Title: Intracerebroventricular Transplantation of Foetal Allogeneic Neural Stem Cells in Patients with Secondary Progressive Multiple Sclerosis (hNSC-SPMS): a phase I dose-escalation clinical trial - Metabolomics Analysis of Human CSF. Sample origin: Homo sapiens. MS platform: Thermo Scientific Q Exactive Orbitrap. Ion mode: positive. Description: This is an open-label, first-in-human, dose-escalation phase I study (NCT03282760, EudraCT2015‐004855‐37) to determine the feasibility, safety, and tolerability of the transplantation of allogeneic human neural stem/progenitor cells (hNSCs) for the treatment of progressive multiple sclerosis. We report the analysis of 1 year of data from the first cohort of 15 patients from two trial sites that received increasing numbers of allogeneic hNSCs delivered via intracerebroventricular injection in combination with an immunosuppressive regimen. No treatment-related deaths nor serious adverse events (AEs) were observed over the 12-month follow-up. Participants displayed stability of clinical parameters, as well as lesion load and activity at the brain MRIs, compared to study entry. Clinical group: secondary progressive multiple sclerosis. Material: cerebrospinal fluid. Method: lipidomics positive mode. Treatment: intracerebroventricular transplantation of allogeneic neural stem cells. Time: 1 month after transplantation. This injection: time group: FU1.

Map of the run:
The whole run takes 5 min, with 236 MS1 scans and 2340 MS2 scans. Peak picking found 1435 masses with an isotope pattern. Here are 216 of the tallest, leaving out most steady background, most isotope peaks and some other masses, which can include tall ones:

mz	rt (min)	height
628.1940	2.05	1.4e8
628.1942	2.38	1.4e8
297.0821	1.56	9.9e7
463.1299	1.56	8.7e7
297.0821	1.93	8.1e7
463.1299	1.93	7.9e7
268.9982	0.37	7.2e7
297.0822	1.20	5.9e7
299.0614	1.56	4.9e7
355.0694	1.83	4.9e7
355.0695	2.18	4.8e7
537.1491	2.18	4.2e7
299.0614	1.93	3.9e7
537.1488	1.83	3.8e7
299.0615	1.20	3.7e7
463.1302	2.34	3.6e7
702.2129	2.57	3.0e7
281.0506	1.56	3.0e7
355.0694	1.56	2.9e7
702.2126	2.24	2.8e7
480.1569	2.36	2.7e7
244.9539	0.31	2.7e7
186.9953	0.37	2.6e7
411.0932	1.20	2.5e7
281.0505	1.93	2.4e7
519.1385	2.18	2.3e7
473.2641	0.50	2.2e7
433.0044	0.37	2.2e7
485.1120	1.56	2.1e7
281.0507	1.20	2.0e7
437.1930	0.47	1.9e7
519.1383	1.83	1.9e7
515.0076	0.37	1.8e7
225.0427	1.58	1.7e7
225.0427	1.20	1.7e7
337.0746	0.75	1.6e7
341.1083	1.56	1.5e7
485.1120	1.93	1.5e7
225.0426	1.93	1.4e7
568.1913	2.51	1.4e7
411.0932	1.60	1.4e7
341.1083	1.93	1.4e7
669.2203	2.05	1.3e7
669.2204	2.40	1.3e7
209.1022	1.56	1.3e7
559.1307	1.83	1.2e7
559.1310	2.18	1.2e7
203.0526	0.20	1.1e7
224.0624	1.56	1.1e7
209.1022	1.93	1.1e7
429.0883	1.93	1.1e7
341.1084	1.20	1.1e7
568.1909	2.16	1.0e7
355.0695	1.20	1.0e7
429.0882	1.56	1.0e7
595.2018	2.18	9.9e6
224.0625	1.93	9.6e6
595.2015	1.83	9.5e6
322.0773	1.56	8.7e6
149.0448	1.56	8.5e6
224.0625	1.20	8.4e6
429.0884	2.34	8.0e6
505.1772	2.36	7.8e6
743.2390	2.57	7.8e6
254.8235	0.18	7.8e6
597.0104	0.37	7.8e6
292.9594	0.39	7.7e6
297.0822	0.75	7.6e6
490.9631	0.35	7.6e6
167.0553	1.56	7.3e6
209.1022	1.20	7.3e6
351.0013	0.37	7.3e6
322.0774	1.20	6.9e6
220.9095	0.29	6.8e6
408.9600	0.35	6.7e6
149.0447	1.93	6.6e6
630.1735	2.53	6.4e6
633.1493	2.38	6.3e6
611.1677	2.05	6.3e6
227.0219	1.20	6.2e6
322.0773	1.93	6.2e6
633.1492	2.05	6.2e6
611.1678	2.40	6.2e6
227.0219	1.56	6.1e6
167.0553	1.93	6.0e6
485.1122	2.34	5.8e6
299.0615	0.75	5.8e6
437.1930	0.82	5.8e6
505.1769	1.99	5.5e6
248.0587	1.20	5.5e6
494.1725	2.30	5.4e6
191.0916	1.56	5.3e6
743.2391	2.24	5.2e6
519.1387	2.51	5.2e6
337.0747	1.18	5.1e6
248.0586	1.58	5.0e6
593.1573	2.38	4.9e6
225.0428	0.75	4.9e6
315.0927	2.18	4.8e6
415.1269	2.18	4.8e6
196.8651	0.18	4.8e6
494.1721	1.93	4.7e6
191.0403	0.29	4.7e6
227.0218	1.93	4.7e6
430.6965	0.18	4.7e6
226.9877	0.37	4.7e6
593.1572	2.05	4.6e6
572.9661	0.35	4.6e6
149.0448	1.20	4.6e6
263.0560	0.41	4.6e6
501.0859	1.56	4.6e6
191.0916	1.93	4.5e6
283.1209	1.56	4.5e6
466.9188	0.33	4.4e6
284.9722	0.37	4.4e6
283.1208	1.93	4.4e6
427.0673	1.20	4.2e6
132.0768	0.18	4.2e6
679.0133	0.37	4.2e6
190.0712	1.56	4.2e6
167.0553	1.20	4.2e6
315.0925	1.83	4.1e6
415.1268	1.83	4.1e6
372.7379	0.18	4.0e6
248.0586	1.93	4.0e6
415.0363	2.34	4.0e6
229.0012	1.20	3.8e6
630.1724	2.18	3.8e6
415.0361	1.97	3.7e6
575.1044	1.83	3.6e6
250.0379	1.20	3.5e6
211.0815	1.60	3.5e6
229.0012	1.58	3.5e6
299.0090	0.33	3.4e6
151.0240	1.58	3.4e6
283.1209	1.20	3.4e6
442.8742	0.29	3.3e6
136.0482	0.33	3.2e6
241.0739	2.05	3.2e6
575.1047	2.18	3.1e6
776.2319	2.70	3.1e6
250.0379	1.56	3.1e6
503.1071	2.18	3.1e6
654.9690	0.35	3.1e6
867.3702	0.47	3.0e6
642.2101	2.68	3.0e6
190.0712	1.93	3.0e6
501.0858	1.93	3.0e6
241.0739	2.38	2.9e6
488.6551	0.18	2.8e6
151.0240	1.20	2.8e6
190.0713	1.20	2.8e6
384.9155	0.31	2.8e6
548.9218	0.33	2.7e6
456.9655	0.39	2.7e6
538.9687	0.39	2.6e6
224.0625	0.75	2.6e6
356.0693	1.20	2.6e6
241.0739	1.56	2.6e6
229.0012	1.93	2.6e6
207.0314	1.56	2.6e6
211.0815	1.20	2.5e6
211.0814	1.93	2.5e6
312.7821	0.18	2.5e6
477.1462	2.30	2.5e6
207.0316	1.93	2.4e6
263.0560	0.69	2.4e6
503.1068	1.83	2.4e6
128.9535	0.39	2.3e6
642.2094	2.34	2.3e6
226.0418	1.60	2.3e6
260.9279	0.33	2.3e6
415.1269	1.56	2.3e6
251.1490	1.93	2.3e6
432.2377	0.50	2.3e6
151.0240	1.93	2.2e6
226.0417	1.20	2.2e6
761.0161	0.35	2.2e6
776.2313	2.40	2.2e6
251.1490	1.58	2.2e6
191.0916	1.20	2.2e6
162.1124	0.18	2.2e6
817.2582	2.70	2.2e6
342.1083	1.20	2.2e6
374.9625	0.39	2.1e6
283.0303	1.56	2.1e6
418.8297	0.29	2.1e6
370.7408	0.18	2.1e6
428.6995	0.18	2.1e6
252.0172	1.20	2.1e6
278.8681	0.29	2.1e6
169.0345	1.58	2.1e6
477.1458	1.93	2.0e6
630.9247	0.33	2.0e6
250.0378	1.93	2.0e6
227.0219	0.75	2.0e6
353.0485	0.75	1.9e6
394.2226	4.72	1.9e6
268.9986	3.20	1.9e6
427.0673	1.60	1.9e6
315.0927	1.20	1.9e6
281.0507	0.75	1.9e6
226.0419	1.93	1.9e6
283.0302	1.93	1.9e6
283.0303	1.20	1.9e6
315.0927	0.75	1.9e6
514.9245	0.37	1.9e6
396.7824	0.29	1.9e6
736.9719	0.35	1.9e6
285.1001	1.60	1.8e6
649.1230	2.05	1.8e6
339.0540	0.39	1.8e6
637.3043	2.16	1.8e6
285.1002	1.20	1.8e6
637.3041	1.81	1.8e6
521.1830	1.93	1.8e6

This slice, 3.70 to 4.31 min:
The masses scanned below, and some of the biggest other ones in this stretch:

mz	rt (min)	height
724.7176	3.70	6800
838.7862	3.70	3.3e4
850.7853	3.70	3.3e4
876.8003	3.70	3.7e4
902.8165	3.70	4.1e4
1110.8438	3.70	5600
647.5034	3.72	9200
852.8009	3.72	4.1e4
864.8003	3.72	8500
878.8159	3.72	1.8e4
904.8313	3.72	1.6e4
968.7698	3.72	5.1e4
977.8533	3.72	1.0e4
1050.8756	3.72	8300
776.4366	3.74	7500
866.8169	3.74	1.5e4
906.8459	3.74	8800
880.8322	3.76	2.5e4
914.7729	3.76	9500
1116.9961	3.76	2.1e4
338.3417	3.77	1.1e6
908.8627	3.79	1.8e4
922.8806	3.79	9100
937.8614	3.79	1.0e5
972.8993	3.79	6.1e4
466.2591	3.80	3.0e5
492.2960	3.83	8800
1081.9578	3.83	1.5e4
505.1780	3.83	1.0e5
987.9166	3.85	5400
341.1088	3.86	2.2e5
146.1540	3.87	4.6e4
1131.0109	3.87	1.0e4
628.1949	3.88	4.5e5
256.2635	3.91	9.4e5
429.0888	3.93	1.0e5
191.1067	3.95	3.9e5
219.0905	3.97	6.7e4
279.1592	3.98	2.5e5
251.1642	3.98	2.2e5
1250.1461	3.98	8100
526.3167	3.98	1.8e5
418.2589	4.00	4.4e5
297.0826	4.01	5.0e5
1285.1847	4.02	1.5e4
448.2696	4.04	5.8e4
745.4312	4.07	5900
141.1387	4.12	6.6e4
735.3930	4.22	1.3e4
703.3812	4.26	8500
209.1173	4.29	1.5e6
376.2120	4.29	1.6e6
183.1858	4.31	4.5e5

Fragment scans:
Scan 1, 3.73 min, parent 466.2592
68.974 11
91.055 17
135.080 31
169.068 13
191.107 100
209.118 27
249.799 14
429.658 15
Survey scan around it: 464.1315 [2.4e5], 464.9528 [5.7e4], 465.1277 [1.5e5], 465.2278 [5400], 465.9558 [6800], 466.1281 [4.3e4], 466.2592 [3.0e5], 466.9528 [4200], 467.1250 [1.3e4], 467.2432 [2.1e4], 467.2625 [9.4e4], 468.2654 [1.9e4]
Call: C28H36NO5+; most likely C28H32O5 as [M+NH4]+. No structure assigned. Confidence 0.91. Likely class: Benzene and substituted derivatives.
Annotated peaks: 91.055 = C7H7+ | 135.080 = C9H11O+ | 191.107 = C12H15O2+ | 209.118 = C12H17O3+
Possible structures for C28H32O5 [M+NH4]+ (probability): CC(C)(c1ccc(OCC(O)COCc2ccccc2)cc1)c1ccc(OCC2CO2)cc1 (in silico): 0.19 | not listed: 0.81

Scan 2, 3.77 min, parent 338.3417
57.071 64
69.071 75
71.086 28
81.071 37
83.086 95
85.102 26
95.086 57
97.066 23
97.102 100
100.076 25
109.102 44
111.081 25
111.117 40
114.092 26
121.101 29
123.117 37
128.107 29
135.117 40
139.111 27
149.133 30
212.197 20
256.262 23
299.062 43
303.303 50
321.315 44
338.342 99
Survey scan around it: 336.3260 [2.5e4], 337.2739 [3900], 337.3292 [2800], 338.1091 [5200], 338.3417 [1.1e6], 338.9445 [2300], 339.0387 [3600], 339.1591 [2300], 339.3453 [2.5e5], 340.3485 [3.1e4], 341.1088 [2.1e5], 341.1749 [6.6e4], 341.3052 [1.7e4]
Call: C22H43NO, seen as [M+H]+: FA 22:1 amide.
Annotated peaks: 57.071 = C4H9+ | 69.071 = C5H9+ | 71.086 = C5H11+ | 81.071 = C6H9+ | 83.086 = C6H11+ | 85.102 = C6H13+ | 95.086 = C7H11+ | 97.066 = C6H9O+ | 97.102 = C7H13+ | 100.076 = C5H10NO+ | 109.102 = C8H13+ | 111.081 = C7H11O+ | 111.117 = C8H15+ | 114.092 = C6H12NO+ | 121.101 = C9H13+ | 123.117 = C9H15+ | 128.107 = C7H14NO+ | 135.117 = C10H15+ | 149.133 = C11H17+ | 321.315 = C22H41O+ loss of NH3 | 338.342 = C22H44NO+ (precursor)

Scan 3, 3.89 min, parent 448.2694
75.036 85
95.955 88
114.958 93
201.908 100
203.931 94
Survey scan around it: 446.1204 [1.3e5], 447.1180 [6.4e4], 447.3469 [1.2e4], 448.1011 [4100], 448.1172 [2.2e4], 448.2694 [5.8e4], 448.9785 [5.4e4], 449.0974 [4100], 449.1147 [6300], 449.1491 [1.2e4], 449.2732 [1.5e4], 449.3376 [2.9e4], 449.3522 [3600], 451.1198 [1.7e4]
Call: Tentative composition C25H38NO6+. A better scan would help confirm this. Some main peaks are unassigned, so the spectrum may be mixed.

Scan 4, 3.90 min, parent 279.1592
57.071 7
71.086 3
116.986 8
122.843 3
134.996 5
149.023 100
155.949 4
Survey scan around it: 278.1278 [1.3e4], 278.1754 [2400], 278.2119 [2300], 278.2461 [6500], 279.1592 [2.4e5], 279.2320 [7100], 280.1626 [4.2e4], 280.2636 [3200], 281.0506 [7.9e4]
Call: [M+H]+ of C16H22O4; best candidate, uncertain: MEHP, CCCCC(CC)COC(=O)c1ccccc1C(=O)O. Confidence 0.54. Likely class: Benzene and substituted derivatives.
Annotated peaks: 57.071 = C4H9+ | 149.023 = C8H5O3+ loss of C8H18O
Possible structures for C16H22O4 [M+H]+ (probability): MEHP, CCCCC(CC)COC(=O)c1ccccc1C(=O)O: 0.54 | Dibutyl phthalate, CCCCOC(=O)c1ccccc1C(=O)OCCCC: 0.08 | Octyl hydrogen phthalate, CCCCCCCCOC(=O)c1ccccc1C(=O)O: 0.06 | Diisobutyl phthalate, CC(C)COC(=O)c1ccccc1C(=O)OCC(C)C: 0.04 | not listed: 0.28

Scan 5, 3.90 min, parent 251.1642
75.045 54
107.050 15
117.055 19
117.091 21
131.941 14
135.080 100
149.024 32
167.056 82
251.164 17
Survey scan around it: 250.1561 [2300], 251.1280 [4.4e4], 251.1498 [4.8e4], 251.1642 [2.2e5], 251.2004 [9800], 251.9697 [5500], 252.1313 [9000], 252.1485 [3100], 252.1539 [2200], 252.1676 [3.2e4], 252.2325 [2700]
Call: Tentative composition C15H23O3+. Confidence 0.76.
Annotated peaks: 75.045 = C3H7O2+ loss of C12H16O | 107.050 = C7H7O+ loss of C8H16O2 | 117.055 = C5H9O3+ loss of C10H14 | 117.091 = C6H13O2+ loss of C9H10O | 135.080 = C9H11O+ loss of C6H12O2 | 251.164 = C15H23O3+ (precursor)

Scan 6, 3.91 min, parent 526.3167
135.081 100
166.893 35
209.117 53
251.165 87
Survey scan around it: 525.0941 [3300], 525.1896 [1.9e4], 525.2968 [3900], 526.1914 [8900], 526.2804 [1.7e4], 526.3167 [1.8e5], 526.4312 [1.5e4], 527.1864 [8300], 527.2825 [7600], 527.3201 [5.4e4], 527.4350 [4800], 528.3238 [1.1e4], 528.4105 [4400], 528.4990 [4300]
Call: C31H44NO6+; most likely C31H40O6 as [M+NH4]+. No structure assigned. Confidence 0.87. Likely class: Benzene and substituted derivatives. A better scan would help confirm this.
Annotated peaks: 135.081 = C9H11O+ | 209.117 = C12H17O3+ | 251.165 = C15H23O3+
Possible structures for C31H40O6 [M+NH4]+ (probability): CC(C)OCC(O)COc1ccc(C(C)(C)c2ccc(OCC(O)COCc3ccccc3)cc2)cc1 (in silico): 0.17 | not listed: 0.83

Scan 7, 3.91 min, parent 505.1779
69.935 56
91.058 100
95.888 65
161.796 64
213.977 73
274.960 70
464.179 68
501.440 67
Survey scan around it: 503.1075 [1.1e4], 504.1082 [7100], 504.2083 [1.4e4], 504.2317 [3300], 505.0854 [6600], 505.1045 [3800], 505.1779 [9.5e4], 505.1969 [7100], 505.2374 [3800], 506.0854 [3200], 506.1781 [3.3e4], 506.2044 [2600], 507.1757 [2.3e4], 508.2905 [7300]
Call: Likely siloxane background ion. A better scan would help confirm this. Confidence 0.93.

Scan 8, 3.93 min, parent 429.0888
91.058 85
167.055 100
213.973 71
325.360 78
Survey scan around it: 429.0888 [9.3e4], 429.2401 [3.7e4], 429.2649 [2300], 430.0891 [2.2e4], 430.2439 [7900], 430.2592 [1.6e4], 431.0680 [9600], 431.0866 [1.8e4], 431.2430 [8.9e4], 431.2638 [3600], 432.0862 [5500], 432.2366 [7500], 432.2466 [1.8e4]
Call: Likely siloxane background ion. A better scan would help confirm this. Confidence 0.93.

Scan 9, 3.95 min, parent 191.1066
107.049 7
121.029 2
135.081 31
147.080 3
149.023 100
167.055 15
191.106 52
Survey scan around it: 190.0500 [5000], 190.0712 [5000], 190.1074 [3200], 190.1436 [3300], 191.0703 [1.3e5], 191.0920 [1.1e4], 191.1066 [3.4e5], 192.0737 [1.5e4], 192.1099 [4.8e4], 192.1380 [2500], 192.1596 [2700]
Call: Ion formula C12H15O2+; adduct and structure open. This ion alone may not settle the call. Some main peaks are unassigned, so the spectrum may be mixed.

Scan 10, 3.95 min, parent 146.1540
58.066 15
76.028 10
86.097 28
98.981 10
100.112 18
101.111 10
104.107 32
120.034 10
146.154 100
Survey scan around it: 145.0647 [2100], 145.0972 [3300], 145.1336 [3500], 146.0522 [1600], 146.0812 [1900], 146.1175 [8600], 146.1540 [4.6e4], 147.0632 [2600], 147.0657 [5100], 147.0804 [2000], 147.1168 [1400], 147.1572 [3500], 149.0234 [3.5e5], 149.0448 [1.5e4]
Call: C8H20NO+; most likely C8H19NO as [M+H]+. No structure assigned. Confidence 0.86. Likely class: Organonitrogen compounds.
Annotated peaks: 58.066 = C3H8N+ loss of C5H12O | 86.097 = C5H12N+ loss of C3H8O | 100.112 = C6H14N+ loss of C2H6O | 104.107 = C5H14NO+ loss of C3H6 | 146.154 = C8H20NO+ (precursor)
Possible structures for C8H19NO [M+H]+ (probability): N-ethyl-N-propylpropan-1-amine oxide, CCC[N+]([O-])(CC)CCC: 0.31 | CCCC[N+](C)([O-])CCC (in silico): 0.06 | not listed: 0.63

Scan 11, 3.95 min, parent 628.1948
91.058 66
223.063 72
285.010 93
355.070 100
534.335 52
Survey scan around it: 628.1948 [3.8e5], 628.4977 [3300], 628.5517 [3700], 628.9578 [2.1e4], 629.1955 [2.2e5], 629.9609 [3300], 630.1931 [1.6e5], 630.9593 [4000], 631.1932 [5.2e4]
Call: Likely siloxane background ion. Confidence 0.95.

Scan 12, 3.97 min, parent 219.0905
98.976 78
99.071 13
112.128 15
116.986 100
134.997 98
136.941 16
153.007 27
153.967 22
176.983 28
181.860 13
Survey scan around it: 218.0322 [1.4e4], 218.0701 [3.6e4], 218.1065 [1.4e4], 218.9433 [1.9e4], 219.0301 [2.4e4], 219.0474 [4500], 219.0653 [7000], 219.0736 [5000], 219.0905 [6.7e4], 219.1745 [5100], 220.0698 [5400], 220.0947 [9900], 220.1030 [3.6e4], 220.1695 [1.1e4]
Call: Probably not a sample metabolite as such: calcium adduct ion, CaC8H19O4+. Confidence 0.91. The spectrum may be mixed.

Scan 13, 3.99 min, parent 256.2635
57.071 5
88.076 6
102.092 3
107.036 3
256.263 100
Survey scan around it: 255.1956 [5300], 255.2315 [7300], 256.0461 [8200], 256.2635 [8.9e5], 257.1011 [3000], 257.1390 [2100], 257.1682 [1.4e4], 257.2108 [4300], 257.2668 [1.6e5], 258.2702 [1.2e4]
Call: C16H34NO+; most likely C16H33NO as [M+H]+. No structure assigned. Confidence 0.74.
Annotated peaks: 57.071 = C4H9+ loss of C12H25NO | 88.076 = C4H10NO+ loss of C12H24 | 102.092 = C5H12NO+ loss of C11H22 | 256.263 = C16H34NO+ (precursor)

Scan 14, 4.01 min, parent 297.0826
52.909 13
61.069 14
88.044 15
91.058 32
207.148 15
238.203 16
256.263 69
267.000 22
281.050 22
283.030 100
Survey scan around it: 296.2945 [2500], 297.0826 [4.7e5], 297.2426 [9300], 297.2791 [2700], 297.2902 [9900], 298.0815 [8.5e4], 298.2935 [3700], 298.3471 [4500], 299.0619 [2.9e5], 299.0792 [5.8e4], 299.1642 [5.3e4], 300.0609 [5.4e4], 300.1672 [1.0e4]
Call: Likely metal adduct ion. Confidence 0.76.

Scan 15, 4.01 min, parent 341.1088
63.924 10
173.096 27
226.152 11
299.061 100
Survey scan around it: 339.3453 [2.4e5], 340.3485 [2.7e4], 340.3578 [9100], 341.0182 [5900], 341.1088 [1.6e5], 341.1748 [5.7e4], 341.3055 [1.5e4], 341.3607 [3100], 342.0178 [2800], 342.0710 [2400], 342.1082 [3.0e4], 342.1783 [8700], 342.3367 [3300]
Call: Likely siloxane background ion. A better scan would help confirm this. Confidence 0.93.

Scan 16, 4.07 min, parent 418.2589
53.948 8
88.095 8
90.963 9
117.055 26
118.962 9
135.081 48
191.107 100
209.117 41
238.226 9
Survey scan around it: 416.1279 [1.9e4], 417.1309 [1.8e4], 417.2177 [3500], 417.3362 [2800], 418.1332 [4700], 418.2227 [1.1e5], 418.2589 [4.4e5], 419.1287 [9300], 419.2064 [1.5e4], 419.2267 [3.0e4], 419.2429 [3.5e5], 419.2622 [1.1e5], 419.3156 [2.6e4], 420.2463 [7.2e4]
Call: C24H36NO5+; most likely C24H32O5 as [M+NH4]+. No structure assigned. Confidence 0.97. Likely class: Benzene and substituted derivatives.
Annotated peaks: 117.055 = C5H9O3+ | 135.081 = C9H11O+ | 191.107 = C12H15O2+
Possible structures for C24H32O5 [M+NH4]+ (probability): CCCOCC(O)COc1ccc(C(C)(C)c2ccc(OCC3CO3)cc2)cc1: 0.27 | CC(C)OCC(O)COc1ccc(C(C)(C)c2ccc(OCC3CO3)cc2)cc1 (in silico): 0.16 | not listed: 0.57

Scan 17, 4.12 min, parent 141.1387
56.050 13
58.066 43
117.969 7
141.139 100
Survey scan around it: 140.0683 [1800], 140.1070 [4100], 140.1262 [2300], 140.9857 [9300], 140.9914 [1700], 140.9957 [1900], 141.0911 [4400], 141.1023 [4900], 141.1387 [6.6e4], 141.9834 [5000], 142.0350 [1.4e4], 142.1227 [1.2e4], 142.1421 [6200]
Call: Ion formula C8H17N2+; adduct and structure open. Confidence 1.00.
Annotated peaks: 56.050 = C3H6N+ loss of C5H11N | 58.066 = C3H8N+ loss of C5H9N | 141.139 = C8H17N2+ (precursor)

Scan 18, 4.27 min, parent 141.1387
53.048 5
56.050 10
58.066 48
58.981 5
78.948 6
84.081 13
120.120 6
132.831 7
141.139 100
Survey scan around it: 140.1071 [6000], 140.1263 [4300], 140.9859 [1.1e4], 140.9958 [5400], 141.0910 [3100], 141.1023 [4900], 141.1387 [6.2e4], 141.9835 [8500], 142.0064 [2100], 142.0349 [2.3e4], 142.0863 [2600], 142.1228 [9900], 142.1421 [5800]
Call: Ion formula C8H17N2+; adduct and structure open. Confidence 1.00.
Annotated peaks: 56.050 = C3H6N+ loss of C5H11N | 58.066 = C3H8N+ loss of C5H9N | 84.081 = C5H10N+ loss of C3H7N | 141.139 = C8H17N2+ (precursor)

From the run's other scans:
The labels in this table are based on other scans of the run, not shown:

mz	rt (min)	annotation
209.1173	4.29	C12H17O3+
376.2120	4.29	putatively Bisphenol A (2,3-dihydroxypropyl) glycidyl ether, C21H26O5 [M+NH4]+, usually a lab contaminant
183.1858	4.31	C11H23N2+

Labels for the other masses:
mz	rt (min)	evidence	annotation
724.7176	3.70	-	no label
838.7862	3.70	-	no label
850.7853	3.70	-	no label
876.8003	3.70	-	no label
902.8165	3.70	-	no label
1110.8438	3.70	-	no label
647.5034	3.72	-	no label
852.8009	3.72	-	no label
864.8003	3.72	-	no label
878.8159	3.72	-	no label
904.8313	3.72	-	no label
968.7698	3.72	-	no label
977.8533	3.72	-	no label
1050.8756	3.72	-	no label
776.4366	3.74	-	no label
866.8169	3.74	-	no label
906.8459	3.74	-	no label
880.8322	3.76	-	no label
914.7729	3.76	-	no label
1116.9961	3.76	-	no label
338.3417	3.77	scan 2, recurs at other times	putatively FA 22:1 amide, C22H43NO [M+H]+, usually a lab contaminant (perhaps background, or a peak's tail)
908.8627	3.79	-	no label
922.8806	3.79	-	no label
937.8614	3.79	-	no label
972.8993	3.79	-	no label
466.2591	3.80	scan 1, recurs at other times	probably C28H32O5 [M+NH4]+ (perhaps background, or a peak's tail)
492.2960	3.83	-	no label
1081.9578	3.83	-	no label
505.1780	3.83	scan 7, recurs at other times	probably a siloxane background ion (perhaps background, or a peak's tail)
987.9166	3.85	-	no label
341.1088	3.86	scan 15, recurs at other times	probably a siloxane background ion (perhaps background, or a peak's tail)
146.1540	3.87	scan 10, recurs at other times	probably C8H19NO [M+H]+ (perhaps background, or a peak's tail)
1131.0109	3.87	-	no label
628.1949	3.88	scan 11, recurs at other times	probably a siloxane background ion (perhaps background, or a peak's tail)
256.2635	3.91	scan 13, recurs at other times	probably C16H33NO [M+H]+ (perhaps background, or a peak's tail)
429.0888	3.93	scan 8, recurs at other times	probably a siloxane background ion (perhaps background, or a peak's tail)
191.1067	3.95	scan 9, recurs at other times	probably C12H15O2+ (the spectrum may be mixed) (perhaps background, or a peak's tail)
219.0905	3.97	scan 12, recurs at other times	probably a calcium adduct ion (perhaps background, or a peak's tail)
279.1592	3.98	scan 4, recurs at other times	tentatively MEHP, C16H22O4 [M+H]+, usually a lab contaminant (perhaps background, or a peak's tail)
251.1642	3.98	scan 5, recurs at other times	tentatively C15H23O3+ (perhaps background, or a peak's tail)
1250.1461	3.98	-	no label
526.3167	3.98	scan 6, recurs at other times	probably C31H40O6 [M+NH4]+ (perhaps background, or a peak's tail)
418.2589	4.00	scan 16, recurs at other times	probably C24H32O5 [M+NH4]+ (perhaps background, or a peak's tail)
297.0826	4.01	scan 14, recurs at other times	probably a metal adduct ion (perhaps background, or a peak's tail)
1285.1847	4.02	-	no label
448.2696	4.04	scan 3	tentatively C25H38NO6+ (the spectrum may be mixed)
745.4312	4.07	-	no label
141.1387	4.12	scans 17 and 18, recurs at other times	C8H17N2+ (perhaps background, or a peak's tail)
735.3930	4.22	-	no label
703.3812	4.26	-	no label